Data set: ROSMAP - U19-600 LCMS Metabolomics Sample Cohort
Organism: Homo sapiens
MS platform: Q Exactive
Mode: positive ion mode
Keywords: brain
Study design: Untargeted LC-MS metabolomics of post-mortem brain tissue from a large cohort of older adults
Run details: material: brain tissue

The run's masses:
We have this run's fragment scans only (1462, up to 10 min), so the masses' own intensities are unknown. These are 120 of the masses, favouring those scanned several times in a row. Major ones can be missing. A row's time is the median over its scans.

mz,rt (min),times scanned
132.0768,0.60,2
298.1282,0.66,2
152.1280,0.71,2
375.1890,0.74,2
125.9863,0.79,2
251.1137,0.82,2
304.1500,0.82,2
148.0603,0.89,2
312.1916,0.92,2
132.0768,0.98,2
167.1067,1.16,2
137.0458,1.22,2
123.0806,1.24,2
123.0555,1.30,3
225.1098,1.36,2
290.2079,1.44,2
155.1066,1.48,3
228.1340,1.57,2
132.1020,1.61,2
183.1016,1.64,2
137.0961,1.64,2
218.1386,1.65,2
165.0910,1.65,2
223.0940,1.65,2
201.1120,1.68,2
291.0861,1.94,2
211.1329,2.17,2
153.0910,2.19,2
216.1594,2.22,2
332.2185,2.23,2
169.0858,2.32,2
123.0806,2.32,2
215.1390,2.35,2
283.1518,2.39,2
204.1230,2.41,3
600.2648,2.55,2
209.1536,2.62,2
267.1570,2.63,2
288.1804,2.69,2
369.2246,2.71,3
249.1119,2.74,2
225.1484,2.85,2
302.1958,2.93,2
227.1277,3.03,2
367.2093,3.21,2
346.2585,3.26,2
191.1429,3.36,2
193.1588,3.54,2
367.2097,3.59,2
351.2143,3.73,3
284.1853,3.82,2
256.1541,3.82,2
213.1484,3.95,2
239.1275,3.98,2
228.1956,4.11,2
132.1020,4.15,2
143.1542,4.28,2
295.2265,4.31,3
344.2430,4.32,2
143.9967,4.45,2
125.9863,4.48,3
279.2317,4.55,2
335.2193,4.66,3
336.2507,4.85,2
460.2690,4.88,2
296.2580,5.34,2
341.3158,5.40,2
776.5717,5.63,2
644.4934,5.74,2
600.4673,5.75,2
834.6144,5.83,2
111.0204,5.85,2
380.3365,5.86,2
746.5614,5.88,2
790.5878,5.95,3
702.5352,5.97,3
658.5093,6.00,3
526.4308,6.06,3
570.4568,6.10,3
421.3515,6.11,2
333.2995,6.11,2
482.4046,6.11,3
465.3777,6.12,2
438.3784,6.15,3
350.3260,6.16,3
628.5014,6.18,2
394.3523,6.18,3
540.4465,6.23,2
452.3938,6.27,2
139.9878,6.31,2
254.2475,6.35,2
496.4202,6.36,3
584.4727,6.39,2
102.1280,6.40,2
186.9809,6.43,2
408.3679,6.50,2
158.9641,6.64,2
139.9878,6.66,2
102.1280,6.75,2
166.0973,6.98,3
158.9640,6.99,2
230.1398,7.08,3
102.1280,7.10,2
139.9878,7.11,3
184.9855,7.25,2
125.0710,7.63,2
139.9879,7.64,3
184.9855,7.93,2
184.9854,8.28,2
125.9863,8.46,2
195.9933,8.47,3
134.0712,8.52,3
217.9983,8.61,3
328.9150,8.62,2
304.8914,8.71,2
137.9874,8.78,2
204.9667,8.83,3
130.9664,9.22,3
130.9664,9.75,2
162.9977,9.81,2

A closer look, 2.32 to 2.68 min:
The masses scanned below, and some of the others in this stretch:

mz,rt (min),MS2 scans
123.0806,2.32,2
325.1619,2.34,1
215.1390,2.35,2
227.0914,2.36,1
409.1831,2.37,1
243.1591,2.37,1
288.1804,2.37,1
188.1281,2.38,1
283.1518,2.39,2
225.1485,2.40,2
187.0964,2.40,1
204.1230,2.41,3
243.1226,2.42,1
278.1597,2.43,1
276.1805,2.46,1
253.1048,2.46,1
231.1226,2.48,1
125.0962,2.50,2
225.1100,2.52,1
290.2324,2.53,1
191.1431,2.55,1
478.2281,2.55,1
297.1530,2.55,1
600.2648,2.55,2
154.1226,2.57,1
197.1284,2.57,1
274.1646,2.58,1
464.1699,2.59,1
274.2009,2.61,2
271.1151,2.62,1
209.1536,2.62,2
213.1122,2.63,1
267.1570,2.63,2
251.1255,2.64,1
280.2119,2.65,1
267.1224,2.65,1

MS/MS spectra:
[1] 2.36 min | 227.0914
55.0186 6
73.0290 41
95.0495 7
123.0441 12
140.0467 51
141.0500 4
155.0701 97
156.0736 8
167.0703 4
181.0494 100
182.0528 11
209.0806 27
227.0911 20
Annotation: C11H15O5+; most likely C11H14O5 as [M+H]+. No structure assigned. Likely class: Organooxygen compounds.
Assigned peaks:
  55.0186 C3H3O+
  73.0290 C3H5O2+
  95.0495 C6H7O+
  123.0441 C7H7O2+
  140.0467 C7H8O3+•
  155.0701 C8H11O3+ loss of C3H4O2
  167.0703 C9H11O3+ loss of C2H4O2
  181.0494 C9H9O4+ loss of C2H6O
  209.0806 C11H13O4+ loss of H2O
  227.0911 precursor
Structure candidates for C11H14O5 [M+H]+, most likely first:
  0.44 COc1cc(C(=O)CCO)cc(OC)c1O
  0.03 COc1cc(C(=O)CCO)cc(CO)c1O
  0.53 other

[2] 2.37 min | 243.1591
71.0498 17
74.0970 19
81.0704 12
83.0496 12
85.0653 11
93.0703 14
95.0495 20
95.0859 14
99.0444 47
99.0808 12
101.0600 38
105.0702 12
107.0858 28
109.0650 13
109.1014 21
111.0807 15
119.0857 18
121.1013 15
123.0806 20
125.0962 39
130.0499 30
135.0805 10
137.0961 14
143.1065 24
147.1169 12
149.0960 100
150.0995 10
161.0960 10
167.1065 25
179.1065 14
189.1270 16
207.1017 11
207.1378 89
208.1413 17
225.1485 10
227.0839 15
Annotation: C13H23O4+; most likely C13H22O4 as [M+H]+. No structure assigned.
Assigned peaks:
  71.0498 C4H7O+
  81.0704 C6H9+
  83.0496 C5H7O+
  85.0653 C5H9O+
  93.0703 C7H9+
  95.0495 C6H7O+
  95.0859 C7H11+
  99.0444 C5H7O2+
  99.0808 C6H11O+
  101.0600 C5H9O2+
  105.0702 C8H9+
  107.0858 C8H11+
  109.0650 C7H9O+
  109.1014 C8H13+
  111.0807 C7H11O+
  119.0857 C9H11+
  121.1013 C9H13+
  123.0806 C8H11O+
  125.0962 C8H13O+
  137.0961 C9H13O+
  143.1065 C8H15O2+
  147.1169 C11H15+
  149.0960 C10H13O+
  161.0960 C11H13O+
  167.1065 C10H15O2+ loss of C3H8O2
  179.1065 C11H15O2+
  189.1270 C13H17O+ loss of 3 H2O
  207.1378 C13H19O2+ loss of 2 H2O
  225.1485 C13H21O3+ loss of H2O

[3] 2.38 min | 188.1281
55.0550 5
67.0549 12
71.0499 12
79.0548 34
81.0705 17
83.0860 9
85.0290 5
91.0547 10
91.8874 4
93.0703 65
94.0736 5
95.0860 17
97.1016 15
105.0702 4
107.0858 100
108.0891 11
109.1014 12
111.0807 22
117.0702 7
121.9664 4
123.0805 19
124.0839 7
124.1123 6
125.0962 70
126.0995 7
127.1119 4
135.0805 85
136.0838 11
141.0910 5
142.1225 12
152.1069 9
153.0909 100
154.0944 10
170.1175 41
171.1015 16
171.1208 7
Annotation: The ion is C9H18NO3+.
Assigned peaks:
  55.0550 C4H7+
  67.0549 C5H7+
  71.0499 C4H7O+
  79.0548 C6H7+
  81.0705 C6H9+
  83.0860 C6H11+
  85.0290 C4H5O2+
  91.0547 C7H7+
  93.0703 C7H9+
  95.0860 C7H11+ loss of C2H7NO3
  97.1016 C7H13+ loss of C2H5NO3
  105.0702 C8H9+
  107.0858 C8H11+
  109.1014 C8H13+ loss of CH5NO3
  111.0807 C7H11O+ loss of C2H7NO2
  117.0702 C9H9+
  123.0805 C8H11O+
  125.0962 C8H13O+ loss of CH5NO2
  127.1119 C8H15O+ loss of CH3NO2
  135.0805 C9H11O+ loss of 2 H2O + NH3
  141.0910 C8H13O2+ loss of CH5NO
  152.1069 C9H14NO+ loss of 2 H2O
  153.0909 C9H13O2+ loss of H2O + NH3
  170.1175 C9H16NO2+ loss of H2O
  171.1015 C9H15O3+ loss of NH3

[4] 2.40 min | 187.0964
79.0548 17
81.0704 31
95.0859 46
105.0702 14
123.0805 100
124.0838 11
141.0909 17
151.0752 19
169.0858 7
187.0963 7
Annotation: The ion is C9H15O4+.
Assigned peaks:
  79.0548 C6H7+
  81.0704 C6H9+
  95.0859 C7H11+ loss of C2H4O4
  105.0702 C8H9+
  123.0805 C8H11O+ loss of CH2O2 + H2O
  141.0909 C8H13O2+ loss of CH2O2
  151.0752 C9H11O2+ loss of 2 H2O
  169.0858 C9H13O3+ loss of H2O
  187.0963 precursor

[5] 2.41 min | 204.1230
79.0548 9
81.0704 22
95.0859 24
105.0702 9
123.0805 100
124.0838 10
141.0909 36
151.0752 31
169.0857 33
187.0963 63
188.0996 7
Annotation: The ion is C9H18NO4+.
Assigned peaks:
  79.0548 C6H7+
  81.0704 C6H9+
  95.0859 C7H11+
  105.0702 C8H9+
  123.0805 C8H11O+
  141.0909 C8H13O2+ loss of CH5NO2
  151.0752 C9H11O2+ loss of 2 H2O + NH3
  169.0857 C9H13O3+ loss of H2O + NH3
  187.0963 C9H15O4+ loss of NH3

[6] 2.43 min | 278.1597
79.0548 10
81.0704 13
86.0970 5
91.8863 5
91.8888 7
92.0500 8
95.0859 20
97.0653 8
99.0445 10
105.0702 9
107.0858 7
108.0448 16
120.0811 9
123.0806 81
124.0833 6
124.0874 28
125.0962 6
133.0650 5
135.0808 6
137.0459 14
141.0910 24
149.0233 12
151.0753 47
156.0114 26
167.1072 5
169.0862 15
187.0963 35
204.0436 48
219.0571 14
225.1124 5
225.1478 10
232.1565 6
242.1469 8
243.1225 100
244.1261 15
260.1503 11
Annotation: C12H24NO6+; most likely C12H20O6 as [M+NH4]+. No structure assigned.
Assigned peaks:
  79.0548 C6H7+
  81.0704 C6H9+
  95.0859 C7H11+
  97.0653 C6H9O+
  99.0445 C5H7O2+
  105.0702 C8H9+
  107.0858 C8H11+
  123.0806 C8H11O+
  125.0962 C8H13O+
  133.0650 C9H9O+
  135.0808 C9H11O+
  141.0910 C8H13O2+
  149.0233 C8H5O3+
  151.0753 C9H11O2+
  167.1072 C10H15O2+
  169.0862 C9H13O3+
  187.0963 C9H15O4+ loss of C3H9NO2
  225.1124 C12H17O4+ loss of 2 H2O + NH3
  243.1225 C12H19O5+ loss of H2O + NH3
  260.1503 C12H22NO5+ loss of H2O

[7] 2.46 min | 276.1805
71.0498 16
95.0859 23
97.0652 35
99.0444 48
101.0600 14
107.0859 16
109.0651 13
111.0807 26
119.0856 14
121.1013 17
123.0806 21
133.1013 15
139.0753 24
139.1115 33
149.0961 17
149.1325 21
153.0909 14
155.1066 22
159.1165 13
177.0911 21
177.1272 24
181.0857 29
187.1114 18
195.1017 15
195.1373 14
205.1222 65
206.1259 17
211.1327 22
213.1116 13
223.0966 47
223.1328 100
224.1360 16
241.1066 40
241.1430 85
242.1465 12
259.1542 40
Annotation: C13H26NO5+; most likely C13H22O5 as [M+NH4]+. No structure assigned.
Assigned peaks:
  71.0498 C4H7O+
  95.0859 C7H11+
  97.0652 C6H9O+
  99.0444 C5H7O2+
  101.0600 C5H9O2+
  107.0859 C8H11+
  109.0651 C7H9O+
  111.0807 C7H11O+
  119.0856 C9H11+
  121.1013 C9H13+
  123.0806 C8H11O+
  133.1013 C10H13+
  139.0753 C8H11O2+
  139.1115 C9H15O+
  149.0961 C10H13O+
  149.1325 C11H17+
  155.1066 C9H15O2+
  159.1165 C12H15+
  177.0911 C11H13O2+
  177.1272 C12H17O+
  181.0857 C10H13O3+
  187.1114 C13H15O+
  195.1017 C11H15O3+
  195.1373 C12H19O2+
  205.1222 C13H17O2+
  211.1327 C12H19O3+
  213.1116 C11H17O4+
  223.1328 C13H19O3+ loss of 2 H2O + NH3
  241.1430 C13H21O4+ loss of H2O + NH3
  259.1542 C13H23O5+ loss of NH3

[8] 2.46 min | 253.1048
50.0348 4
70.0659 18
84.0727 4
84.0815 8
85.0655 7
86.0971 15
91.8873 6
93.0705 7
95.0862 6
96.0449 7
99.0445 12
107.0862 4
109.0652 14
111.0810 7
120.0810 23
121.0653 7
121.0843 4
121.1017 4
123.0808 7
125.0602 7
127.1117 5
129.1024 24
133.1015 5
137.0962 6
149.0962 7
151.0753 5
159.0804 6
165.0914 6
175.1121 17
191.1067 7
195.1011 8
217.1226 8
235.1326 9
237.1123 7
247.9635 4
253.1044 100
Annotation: Small ions: 137.0962 C9H13O+, 129.1024 C6H13N2O+, 127.1117 C8H15O+, 125.0602 C7H9O2+, 123.0808 C8H11O+, 121.1017 C9H13+, 120.0810 C8H10N+, 111.0810 C7H11O+, 109.0652 C7H9O+, 107.0862 C8H11+, 99.0445 C5H7O2+, 96.0449 C5H6NO+, 93.0705 C7H9+. Possible markers: 120.0810 (phenylalanine immonium).

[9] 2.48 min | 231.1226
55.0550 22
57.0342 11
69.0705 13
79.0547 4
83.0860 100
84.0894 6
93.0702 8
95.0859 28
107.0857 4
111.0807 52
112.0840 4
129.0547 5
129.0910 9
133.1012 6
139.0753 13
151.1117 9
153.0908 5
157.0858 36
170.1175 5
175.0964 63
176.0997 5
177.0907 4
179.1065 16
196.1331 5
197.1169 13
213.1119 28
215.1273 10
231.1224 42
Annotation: C11H19O5+; most likely C11H18O5 as [M+H]+. No structure assigned.
Assigned peaks:
  55.0550 C4H7+
  57.0342 C3H5O+
  69.0705 C5H9+
  79.0547 C6H7+
  83.0860 C6H11+
  93.0702 C7H9+
  95.0859 C7H11+
  107.0857 C8H11+
  111.0807 C7H11O+
  129.0547 C6H9O3+
  129.0910 C7H13O2+
  133.1012 C10H13+
  139.0753 C8H11O2+ loss of C3H8O3
  151.1117 C10H15O+ loss of CH4O4
  153.0908 C9H13O2+ loss of C2H6O3
  157.0858 C8H13O3+ loss of C3H6O2
  175.0964 C8H15O4+ loss of C3H4O
  177.0907 C11H13O2+ loss of 3 H2O
  213.1119 C11H17O4+ loss of H2O
  231.1224 precursor
Structure candidates for C11H18O5 [M+H]+, most likely first:
  0.28 8-(oxiran-2-ylmethoxy)-8-oxooctanoic acid, O=C(O)CCCCCCC(=O)OCC1CO1
  0.72 other

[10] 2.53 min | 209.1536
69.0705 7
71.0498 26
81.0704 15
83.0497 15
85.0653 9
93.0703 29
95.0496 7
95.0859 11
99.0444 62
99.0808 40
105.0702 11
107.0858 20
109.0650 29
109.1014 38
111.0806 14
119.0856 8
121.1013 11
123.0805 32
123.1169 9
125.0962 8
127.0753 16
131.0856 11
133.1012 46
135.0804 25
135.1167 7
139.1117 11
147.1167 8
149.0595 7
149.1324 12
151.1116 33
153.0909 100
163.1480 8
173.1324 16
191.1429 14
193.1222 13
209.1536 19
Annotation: The ion is C13H21O2+.
Assigned peaks:
  69.0705 C5H9+
  71.0498 C4H7O+
  81.0704 C6H9+
  83.0497 C5H7O+
  85.0653 C5H9O+
  93.0703 C7H9+
  95.0496 C6H7O+
  95.0859 C7H11+
  99.0444 C5H7O2+
  99.0808 C6H11O+
  105.0702 C8H9+
  107.0858 C8H11+
  109.0650 C7H9O+
  109.1014 C8H13+
  111.0806 C7H11O+ loss of C6H10O
  119.0856 C9H11+ loss of C4H10O2
  121.1013 C9H13+ loss of C4H8O2
  123.0805 C8H11O+ loss of C5H10O
  123.1169 C9H15+ loss of C4H6O2
  125.0962 C8H13O+ loss of C5H8O
  127.0753 C7H11O2+ loss of C6H10
  131.0856 C10H11+
  133.1012 C10H13+ loss of C3H8O2
  135.0804 C9H11O+ loss of C4H10O
  135.1167 C10H15+ loss of C3H6O2
  139.1117 C9H15O+ loss of C4H6O
  147.1167 C11H15+ loss of C2H6O2
  149.1324 C11H17+ loss of C2H4O2
  151.1116 C10H15O+ loss of C3H6O
  153.0909 C9H13O2+ loss of C4H8
  163.1480 C12H19+ loss of CH2O2
  173.1324 C13H17+ loss of 2 H2O
  191.1429 C13H19O+ loss of H2O
  193.1222 C12H17O2+ loss of CH4
  209.1536 precursor

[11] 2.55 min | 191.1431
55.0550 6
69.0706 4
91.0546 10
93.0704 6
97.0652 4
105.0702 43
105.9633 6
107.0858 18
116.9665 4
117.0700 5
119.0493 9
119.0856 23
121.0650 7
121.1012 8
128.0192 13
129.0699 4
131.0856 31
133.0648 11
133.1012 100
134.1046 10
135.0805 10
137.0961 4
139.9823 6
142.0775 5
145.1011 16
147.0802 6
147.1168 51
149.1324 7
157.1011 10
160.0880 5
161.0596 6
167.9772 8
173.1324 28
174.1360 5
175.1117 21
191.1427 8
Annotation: The ion is C13H19O+.
Assigned peaks:
  55.0550 C4H7+
  69.0706 C5H9+
  91.0546 C7H7+
  93.0704 C7H9+ loss of C6H10O
  97.0652 C6H9O+ loss of C7H10
  105.0702 C8H9+ loss of C5H10O
  107.0858 C8H11+ loss of C5H8O
  117.0700 C9H9+ loss of C4H10O
  119.0493 C8H7O+ loss of C5H12
  119.0856 C9H11+ loss of C4H8O
  121.0650 C8H9O+ loss of C5H10
  121.1012 C9H13+ loss of C4H6O
  129.0699 C10H9+
  131.0856 C10H11+ loss of C3H8O
  133.0648 C9H9O+ loss of C4H10
  133.1012 C10H13+ loss of C3H6O
  135.0805 C9H11O+ loss of C4H8
  137.0961 C9H13O+ loss of C4H6
  145.1011 C11H13+ loss of C2H6O
  147.0802 C10H11O+ loss of C3H8
  147.1168 C11H15+ loss of C2H4O
  149.1324 C11H17+ loss of C2H2O
  157.1011 C12H13+
  173.1324 C13H17+ loss of H2O
  175.1117 C12H15O+ loss of CH4
  191.1427 precursor

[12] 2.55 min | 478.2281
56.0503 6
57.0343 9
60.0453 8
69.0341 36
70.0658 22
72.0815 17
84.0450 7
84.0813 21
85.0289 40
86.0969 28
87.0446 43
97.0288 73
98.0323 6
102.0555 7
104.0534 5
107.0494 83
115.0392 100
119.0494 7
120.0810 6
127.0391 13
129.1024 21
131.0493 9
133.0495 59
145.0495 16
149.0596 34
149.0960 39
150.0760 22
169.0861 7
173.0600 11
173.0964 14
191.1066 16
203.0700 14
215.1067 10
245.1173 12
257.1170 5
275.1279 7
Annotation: The ion is C21H36NO11+. Likely class: Fatty Acyls.
Assigned peaks:
  57.0343 C3H5O+
  69.0341 C4H5O+
  85.0289 C4H5O2+
  87.0446 C4H7O2+
  97.0288 C5H5O2+
  107.0494 C7H7O+
  115.0392 C5H7O3+
  119.0494 C8H7O+
  127.0391 C6H7O3+
  131.0493 C9H7O+
  133.0495 C5H9O4+
  145.0495 C6H9O4+
  149.0596 C9H9O2+
  149.0960 C10H13O+
  150.0760 C5H12NO4+
  169.0861 C9H13O3+
  173.0600 C11H9O2+
  173.0964 C12H13O+
  191.1066 C12H15O2+
  203.0700 C12H11O3+
  215.1067 C14H15O2+
  245.1173 C15H17O3+
  257.1170 C16H17O3+

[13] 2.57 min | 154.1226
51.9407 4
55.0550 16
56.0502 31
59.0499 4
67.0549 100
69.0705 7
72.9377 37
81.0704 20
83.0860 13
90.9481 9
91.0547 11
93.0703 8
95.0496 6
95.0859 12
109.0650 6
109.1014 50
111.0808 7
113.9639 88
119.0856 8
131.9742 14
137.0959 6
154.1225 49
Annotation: The ion is C9H16NO+.
Assigned peaks:
  55.0550 C4H7+ loss of C5H9NO
  56.0502 C3H6N+ loss of C6H10O
  59.0499 C3H7O+ loss of C6H9N
  67.0549 C5H7+ loss of C4H9NO
  69.0705 C5H9+ loss of C4H7NO
  81.0704 C6H9+ loss of C3H7NO
  83.0860 C6H11+ loss of C3H5NO
  91.0547 C7H7+
  93.0703 C7H9+ loss of C2H7NO
  95.0496 C6H7O+ loss of C3H9N
  95.0859 C7H11+ loss of C2H5NO
  109.0650 C7H9O+ loss of C2H7N
  109.1014 C8H13+ loss of CH3NO
  111.0808 C7H11O+ loss of C2H5N
  119.0856 C9H11+ loss of H2O + NH3
  137.0959 C9H13O+ loss of NH3
  154.1225 precursor

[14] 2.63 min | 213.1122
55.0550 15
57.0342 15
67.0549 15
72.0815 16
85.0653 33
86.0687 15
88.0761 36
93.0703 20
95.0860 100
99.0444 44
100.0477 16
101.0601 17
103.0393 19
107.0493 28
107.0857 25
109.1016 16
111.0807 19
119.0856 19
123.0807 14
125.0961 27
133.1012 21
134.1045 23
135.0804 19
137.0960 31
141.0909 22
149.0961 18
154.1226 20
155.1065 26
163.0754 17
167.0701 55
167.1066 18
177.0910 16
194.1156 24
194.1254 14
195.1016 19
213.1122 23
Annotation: C11H17O4+; most likely C11H16O4 as [M+H]+. No structure assigned.
Assigned peaks:
  55.0550 C4H7+
  57.0342 C3H5O+
  67.0549 C5H7+
  85.0653 C5H9O+
  93.0703 C7H9+
  95.0860 C7H11+
  99.0444 C5H7O2+
  101.0601 C5H9O2+
  103.0393 C4H7O3+
  107.0493 C7H7O+
  107.0857 C8H11+
  109.1016 C8H13+
  111.0807 C7H11O+
  119.0856 C9H11+ loss of C2H6O4
  123.0807 C8H11O+ loss of C3H6O3
  125.0961 C8H13O+ loss of C3H4O3
  133.1012 C10H13+ loss of CH4O4
  135.0804 C9H11O+ loss of C2H6O3
  137.0960 C9H13O+ loss of C2H4O3
  141.0909 C8H13O2+ loss of C3H4O2
  149.0961 C10H13O+ loss of CH2O2 + H2O
  155.1065 C9H15O2+ loss of C2H2O2
  163.0754 C10H11O2+
  167.0701 C9H11O3+ loss of C2H6O
  167.1066 C10H15O2+ loss of CH2O2
  177.0910 C11H13O2+ loss of 2 H2O
  195.1016 C11H15O3+ loss of H2O
  213.1122 precursor

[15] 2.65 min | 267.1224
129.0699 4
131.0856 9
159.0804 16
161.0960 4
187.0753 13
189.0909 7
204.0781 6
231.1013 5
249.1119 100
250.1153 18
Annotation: C14H19O5+; most likely C14H18O5 as [M+H]+. No structure assigned.
Assigned peaks:
  129.0699 C10H9+
  131.0856 C10H11+
  159.0804 C11H11O+
  161.0960 C11H13O+
  187.0753 C12H11O2+
  189.0909 C12H13O2+ loss of C2H6O3
  231.1013 C14H15O3+ loss of 2 H2O
  249.1119 C14H17O4+ loss of H2O

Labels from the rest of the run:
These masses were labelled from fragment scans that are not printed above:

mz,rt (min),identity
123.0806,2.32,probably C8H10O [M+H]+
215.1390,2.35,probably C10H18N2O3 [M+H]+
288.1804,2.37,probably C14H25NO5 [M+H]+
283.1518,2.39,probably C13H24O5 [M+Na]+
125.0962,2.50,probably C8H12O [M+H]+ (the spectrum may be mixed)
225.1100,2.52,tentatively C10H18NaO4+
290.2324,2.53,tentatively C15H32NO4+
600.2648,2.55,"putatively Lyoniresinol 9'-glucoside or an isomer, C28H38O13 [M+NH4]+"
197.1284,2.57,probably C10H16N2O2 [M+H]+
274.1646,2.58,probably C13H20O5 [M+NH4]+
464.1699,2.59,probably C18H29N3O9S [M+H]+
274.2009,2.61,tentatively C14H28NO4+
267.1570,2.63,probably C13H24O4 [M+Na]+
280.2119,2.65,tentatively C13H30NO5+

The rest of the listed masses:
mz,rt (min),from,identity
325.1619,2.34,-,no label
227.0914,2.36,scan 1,probably C11H14O5 [M+H]+
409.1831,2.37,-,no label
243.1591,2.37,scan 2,probably C13H22O4 [M+H]+
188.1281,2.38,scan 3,C9H18NO3+
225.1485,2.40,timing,probably [M+H-H2O]+ of the molecule that gives 243.1591 (C13H22O4)
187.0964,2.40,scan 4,C9H15O4+
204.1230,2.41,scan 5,C9H18NO4+
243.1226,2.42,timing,probably [M+H-H2O]+ of the molecule that gives 278.1597 (C12H20O6)
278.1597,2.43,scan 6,probably C12H20O6 [M+NH4]+
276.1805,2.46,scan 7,probably C13H22O5 [M+NH4]+
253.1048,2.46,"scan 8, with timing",probably [M+Na]+ of the molecule that gives 231.1226 (C11H18O5)
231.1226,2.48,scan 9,probably C11H18O5 [M+H]+
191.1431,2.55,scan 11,C13H19O+
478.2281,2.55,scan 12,C21H36NO11+
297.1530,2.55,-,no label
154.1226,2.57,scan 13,C9H16NO+
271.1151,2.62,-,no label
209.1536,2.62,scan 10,C13H21O2+
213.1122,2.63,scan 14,probably C11H16O4 [M+H]+
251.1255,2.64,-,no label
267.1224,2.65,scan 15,probably C14H18O5 [M+H]+

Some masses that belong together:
- At 2.37 min, 2 masses probably come from one molecule, C13H22O4: 243.1591 [M+H]+ and 225.1485 [M+H-H2O]+.
- At 2.43 min, 2 masses probably come from one molecule, C12H20O6: 278.1597 [M+NH4]+ and 243.1226 [M+H-H2O]+.
- At 2.48 min, 2 masses probably come from one molecule, C11H18O5: 231.1226 [M+H]+ and 253.1048 [M+Na]+.